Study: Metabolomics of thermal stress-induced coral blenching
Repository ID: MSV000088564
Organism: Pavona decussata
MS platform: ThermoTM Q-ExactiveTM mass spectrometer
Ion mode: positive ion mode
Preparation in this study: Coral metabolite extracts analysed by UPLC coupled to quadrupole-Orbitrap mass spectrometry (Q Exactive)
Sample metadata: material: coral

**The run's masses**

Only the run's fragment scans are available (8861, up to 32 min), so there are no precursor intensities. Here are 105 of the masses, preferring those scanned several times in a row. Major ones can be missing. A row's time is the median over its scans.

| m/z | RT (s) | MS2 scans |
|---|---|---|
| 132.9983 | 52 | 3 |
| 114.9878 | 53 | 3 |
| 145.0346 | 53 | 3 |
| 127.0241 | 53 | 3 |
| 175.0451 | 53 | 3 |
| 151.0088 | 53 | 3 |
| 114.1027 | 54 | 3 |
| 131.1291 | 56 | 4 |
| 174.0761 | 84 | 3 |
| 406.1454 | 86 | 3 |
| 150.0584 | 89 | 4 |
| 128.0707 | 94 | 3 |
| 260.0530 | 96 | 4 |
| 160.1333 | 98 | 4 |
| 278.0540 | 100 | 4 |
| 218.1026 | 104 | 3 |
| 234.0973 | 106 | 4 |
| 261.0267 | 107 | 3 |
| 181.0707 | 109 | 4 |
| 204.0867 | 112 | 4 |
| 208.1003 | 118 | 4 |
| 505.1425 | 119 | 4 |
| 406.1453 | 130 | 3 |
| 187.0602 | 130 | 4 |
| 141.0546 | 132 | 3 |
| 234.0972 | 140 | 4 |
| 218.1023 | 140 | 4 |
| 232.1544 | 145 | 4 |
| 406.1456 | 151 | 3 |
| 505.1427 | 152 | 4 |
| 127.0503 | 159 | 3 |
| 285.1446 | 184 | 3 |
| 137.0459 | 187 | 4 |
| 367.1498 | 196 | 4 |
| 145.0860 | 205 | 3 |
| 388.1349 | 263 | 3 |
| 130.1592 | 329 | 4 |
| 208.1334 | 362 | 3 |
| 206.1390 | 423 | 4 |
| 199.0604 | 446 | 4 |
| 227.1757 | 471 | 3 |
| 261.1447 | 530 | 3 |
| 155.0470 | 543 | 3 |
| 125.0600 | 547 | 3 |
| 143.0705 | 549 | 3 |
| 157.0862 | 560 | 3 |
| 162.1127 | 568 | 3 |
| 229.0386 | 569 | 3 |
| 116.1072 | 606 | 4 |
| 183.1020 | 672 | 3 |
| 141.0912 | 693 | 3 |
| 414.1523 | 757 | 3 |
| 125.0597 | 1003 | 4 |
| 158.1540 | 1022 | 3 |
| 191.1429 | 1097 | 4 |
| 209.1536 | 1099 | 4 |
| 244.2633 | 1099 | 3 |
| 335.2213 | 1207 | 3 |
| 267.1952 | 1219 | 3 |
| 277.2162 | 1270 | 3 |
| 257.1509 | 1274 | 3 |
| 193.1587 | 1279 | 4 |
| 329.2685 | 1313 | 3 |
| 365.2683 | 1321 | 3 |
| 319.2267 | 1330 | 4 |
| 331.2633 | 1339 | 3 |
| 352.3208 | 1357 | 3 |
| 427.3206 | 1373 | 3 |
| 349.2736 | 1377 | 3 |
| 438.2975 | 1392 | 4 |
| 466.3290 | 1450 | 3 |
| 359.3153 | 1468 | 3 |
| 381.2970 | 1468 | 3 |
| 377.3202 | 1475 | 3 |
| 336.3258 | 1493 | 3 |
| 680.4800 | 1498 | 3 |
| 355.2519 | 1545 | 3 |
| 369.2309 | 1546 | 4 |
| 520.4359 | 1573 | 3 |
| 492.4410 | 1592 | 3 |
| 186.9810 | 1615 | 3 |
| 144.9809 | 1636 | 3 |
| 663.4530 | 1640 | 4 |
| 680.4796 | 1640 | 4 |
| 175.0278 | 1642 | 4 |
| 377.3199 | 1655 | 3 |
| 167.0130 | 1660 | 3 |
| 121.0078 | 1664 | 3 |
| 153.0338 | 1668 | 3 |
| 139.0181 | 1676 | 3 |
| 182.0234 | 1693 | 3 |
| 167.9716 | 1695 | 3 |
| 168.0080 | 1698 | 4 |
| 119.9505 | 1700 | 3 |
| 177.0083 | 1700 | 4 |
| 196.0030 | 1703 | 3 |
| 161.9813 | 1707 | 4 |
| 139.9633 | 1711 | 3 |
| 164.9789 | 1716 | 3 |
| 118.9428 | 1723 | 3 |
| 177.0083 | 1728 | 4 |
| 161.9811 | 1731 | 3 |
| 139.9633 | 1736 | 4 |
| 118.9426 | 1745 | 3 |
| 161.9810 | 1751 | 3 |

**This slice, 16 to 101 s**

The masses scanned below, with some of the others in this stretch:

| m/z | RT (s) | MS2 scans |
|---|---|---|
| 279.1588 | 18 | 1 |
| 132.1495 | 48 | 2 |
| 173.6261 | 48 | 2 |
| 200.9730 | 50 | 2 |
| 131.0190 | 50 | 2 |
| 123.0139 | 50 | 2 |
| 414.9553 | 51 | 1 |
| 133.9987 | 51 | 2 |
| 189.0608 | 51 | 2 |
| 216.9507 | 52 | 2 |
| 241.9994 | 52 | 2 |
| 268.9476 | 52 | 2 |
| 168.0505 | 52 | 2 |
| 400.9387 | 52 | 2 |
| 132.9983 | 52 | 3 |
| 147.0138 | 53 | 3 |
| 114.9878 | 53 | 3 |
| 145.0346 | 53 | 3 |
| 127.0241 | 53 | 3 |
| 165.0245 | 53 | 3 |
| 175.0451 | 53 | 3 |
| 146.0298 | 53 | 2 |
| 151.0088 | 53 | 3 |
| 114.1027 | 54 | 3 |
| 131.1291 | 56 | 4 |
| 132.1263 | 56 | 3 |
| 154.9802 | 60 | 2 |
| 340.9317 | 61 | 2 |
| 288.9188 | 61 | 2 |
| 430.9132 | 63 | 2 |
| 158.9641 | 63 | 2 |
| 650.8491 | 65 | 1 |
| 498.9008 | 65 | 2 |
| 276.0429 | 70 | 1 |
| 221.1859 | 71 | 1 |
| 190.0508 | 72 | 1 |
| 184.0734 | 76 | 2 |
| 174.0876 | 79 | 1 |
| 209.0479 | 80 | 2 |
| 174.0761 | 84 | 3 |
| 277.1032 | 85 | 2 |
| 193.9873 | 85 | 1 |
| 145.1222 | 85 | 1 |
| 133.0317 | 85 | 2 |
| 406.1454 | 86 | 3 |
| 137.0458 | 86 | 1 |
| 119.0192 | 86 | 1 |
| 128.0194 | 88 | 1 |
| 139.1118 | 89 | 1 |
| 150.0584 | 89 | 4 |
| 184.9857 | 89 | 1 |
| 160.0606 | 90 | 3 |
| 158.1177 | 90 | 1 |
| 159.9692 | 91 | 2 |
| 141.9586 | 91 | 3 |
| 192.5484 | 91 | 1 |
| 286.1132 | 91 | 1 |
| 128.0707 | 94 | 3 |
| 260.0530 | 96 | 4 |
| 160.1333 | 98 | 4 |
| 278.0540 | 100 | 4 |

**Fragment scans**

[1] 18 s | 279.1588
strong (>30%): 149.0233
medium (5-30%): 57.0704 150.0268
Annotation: Likely formula C16H22O4 ([M+H]+, ion C16H23O4+). Confidence 0.99.
Annotated peaks:
  57.0704 = C4H9+
  149.0233 = C8H5O3+

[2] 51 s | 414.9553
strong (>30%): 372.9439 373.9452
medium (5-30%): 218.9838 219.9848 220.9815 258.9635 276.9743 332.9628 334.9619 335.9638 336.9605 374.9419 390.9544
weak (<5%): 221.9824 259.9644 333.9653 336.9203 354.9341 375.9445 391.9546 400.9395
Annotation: Likely inorganic or metal-containing ion. Confidence 0.80.

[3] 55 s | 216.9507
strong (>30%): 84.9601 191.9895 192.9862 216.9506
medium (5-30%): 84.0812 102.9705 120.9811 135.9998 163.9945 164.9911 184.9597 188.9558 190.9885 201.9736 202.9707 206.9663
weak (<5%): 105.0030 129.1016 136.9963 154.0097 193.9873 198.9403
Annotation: Losses from the precursor: CO to 188.9558. No formula scored well. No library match.

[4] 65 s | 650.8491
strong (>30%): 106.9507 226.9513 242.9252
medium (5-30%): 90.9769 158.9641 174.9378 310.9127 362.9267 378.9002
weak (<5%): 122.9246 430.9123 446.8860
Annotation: Likely inorganic or metal-containing ion. Confidence 0.80.

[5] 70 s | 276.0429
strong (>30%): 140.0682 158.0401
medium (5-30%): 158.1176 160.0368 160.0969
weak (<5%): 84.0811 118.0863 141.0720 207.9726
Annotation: No formula scored well. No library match.

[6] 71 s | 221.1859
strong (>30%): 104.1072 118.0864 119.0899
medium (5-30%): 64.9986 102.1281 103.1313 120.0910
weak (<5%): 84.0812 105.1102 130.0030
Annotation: Tentative composition C10H25N2O3+. Confidence 0.55.
Annotated peaks:
  102.1281 = C6H16N+
  104.1072 = C5H14NO+
  118.0864 = C5H12NO2+

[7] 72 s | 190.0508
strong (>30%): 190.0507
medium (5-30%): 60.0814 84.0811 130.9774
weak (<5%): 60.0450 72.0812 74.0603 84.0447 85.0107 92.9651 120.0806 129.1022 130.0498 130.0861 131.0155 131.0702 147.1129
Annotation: Losses from the precursor: C3H9N to 130.9774. Small ions: 84.0447 C4H6NO+. Candidate ion formulas, none certain: C5H13NNaO3S+ 0.09. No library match.

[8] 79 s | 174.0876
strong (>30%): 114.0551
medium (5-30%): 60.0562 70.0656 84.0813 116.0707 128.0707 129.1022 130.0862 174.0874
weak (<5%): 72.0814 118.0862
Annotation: Tentatively 2-oxoarginine, N=C(N)NCCCC(=O)C(=O)O (C6H11N3O3, [M+H]+). Confidence 0.51.
Annotated peaks:
  70.0656 = C4H8N+
  72.0814 = C4H10N+
  84.0813 = C5H10N+ (loss of CH2N2O3)
  114.0551 = C5H8NO2+ (loss of CH4N2O)
  116.0707 = C5H10NO2+ (loss of CH2N2O)
  174.0874 = C6H12N3O3+ precursor
Ranked candidates for C6H11N3O3 [M+H]+:
  51% 2-oxoarginine, N=C(N)NCCCC(=O)C(=O)O
  49% not listed

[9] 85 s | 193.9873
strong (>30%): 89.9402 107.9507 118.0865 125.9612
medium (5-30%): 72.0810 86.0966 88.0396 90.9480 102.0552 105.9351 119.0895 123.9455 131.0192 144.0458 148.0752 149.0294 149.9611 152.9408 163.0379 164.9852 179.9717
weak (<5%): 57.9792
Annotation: Likely inorganic or metal-containing ion. Confidence 0.80.

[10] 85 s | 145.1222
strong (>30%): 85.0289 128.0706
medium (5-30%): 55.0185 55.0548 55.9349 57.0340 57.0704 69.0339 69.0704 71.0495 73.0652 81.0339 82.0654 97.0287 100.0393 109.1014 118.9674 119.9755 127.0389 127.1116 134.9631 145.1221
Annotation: Likely formula C8H16O2 ([M+H]+, ion C8H17O2+). Some main peaks are unassigned, so the spectrum may be mixed.

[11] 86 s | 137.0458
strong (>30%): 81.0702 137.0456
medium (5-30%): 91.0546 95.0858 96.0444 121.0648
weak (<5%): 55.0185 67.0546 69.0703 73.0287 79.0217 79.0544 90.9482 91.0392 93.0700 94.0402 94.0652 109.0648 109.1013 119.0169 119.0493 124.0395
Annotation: Ion formula C5H5N4O+; adduct and structure open. A better scan would help confirm this.

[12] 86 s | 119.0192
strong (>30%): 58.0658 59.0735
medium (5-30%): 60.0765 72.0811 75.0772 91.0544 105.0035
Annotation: No formula scored well. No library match.

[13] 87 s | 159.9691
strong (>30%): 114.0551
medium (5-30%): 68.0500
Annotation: No formula scored well. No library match.

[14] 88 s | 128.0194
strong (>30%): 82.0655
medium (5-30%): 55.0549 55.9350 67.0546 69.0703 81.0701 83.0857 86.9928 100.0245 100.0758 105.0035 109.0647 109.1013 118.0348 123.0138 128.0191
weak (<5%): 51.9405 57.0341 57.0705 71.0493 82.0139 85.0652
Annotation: Losses from the precursor: CO to 100.0245. No formula scored well. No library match.

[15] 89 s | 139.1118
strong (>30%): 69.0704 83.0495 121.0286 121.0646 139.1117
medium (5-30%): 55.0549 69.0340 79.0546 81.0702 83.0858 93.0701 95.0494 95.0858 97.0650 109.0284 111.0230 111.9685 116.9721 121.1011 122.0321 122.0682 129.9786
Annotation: Ion formula C9H15O+; adduct and structure open.

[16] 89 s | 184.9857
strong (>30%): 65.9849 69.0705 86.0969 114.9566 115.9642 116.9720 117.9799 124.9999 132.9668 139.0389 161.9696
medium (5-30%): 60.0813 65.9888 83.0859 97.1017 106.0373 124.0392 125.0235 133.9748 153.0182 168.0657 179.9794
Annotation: Likely inorganic or metal-containing ion. A better scan would help confirm this. Confidence 0.78.

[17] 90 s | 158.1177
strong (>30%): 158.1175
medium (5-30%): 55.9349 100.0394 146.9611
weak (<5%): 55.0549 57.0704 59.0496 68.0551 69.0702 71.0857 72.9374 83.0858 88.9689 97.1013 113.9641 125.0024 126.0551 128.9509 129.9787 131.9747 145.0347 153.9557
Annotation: Tentative composition C8H16NO2+.

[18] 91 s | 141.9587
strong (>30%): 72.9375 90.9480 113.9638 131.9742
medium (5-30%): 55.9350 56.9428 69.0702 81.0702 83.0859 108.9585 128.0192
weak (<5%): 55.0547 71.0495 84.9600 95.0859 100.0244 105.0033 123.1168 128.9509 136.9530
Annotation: Likely iron adduct ion: FeC3H4NO2+. Confidence 0.93.

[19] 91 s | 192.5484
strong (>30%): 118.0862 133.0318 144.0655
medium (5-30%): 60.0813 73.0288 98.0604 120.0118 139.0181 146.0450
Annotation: No formula scored well. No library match.

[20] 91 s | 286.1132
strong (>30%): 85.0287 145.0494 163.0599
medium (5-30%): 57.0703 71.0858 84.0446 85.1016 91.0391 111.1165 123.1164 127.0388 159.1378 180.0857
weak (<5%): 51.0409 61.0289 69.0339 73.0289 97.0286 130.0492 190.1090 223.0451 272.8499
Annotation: Likely formula C9H16O9 ([M+NH4]+, ion C9H20NO9+). Confidence 0.94.
Annotated peaks:
  57.0703 = C4H9+
  61.0289 = C2H5O2+
  69.0339 = C4H5O+
  71.0858 = C5H11+
  73.0289 = C3H5O2+
  85.0287 = C4H5O2+
  85.1016 = C6H13+
  91.0391 = C3H7O3+
  97.0286 = C5H5O2+
  111.1165 = C8H15+
  127.0388 = C6H7O3+
  145.0494 = C6H9O4+
  163.0599 = C6H11O5+

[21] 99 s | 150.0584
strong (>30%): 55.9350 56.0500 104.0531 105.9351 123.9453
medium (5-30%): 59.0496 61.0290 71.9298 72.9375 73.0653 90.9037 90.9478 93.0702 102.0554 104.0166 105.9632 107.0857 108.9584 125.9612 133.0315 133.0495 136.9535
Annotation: Ion formula C5H12NO2S+; adduct and structure open. Some main peaks are unassigned, so the spectrum may be mixed.

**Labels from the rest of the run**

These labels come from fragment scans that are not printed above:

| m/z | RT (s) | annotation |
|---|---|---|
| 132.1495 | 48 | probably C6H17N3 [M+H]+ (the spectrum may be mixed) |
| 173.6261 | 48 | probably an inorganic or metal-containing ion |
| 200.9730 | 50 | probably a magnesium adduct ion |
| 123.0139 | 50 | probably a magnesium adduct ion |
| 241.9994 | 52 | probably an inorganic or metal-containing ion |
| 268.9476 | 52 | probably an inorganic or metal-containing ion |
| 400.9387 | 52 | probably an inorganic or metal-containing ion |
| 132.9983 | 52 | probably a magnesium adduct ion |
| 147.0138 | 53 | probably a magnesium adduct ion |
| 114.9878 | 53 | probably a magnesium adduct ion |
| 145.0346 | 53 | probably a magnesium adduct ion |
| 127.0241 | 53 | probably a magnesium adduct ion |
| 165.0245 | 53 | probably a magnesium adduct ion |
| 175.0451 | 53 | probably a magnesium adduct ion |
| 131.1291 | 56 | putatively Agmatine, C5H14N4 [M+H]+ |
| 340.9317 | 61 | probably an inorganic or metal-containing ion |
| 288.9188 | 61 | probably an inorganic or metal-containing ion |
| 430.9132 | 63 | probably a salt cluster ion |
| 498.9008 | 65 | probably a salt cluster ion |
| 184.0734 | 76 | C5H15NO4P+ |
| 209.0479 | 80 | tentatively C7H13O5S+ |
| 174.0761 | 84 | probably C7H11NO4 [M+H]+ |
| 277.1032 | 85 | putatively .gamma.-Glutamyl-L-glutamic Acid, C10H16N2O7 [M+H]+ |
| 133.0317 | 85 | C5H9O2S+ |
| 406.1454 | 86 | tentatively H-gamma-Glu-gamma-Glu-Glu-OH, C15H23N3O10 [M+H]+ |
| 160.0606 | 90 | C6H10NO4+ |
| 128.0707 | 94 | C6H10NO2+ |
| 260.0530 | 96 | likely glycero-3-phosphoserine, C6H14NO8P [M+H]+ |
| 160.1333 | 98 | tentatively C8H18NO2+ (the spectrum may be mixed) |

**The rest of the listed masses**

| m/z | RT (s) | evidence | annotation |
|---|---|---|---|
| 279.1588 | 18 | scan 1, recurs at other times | probably C16H22O4 [M+H]+ (perhaps background, or a peak's tail) |
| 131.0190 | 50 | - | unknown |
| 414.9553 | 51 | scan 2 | probably an inorganic or metal-containing ion |
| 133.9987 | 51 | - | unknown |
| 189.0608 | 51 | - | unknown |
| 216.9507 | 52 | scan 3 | unknown |
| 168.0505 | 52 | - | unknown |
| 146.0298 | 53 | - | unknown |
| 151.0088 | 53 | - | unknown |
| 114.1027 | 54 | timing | probably [M+H-NH3]+ of the molecule that gives 131.1291 (putatively Agmatine) |
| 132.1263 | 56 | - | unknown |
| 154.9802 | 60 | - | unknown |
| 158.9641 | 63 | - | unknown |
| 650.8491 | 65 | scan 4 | probably an inorganic or metal-containing ion |
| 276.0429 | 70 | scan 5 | unknown |
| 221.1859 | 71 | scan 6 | tentatively C10H25N2O3+ |
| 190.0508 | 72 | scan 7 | unknown |
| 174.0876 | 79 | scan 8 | tentatively 2-oxoarginine, C6H11N3O3 [M+H]+ |
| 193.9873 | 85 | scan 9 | probably an inorganic or metal-containing ion |
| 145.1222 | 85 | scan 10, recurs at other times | probably C8H16O2 [M+H]+ (the spectrum may be mixed) (perhaps background, or a peak's tail) |
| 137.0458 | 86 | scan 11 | probably C5H5N4O+ |
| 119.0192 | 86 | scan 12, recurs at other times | unknown (perhaps background, or a peak's tail) |
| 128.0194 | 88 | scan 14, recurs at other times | unknown (perhaps background, or a peak's tail) |
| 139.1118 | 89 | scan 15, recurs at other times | probably C9H15O+ (perhaps background, or a peak's tail) |
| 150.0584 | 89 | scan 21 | probably C5H12NO2S+ (the spectrum may be mixed) |
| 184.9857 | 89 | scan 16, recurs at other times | probably an inorganic or metal-containing ion (perhaps background, or a peak's tail) |
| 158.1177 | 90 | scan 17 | tentatively C8H16NO2+ |
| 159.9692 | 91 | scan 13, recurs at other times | unknown (perhaps background, or a peak's tail) |
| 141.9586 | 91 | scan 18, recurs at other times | probably an iron adduct ion (perhaps background, or a peak's tail) |
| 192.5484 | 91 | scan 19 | unknown |
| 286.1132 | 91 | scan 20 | probably C9H16O9 [M+NH4]+ |
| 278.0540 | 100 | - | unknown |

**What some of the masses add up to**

- At 56 s, 2 masses probably come from one molecule, putatively Agmatine (C5H14N4): 131.1291 [M+H]+ and 114.1027 [M+H-NH3]+.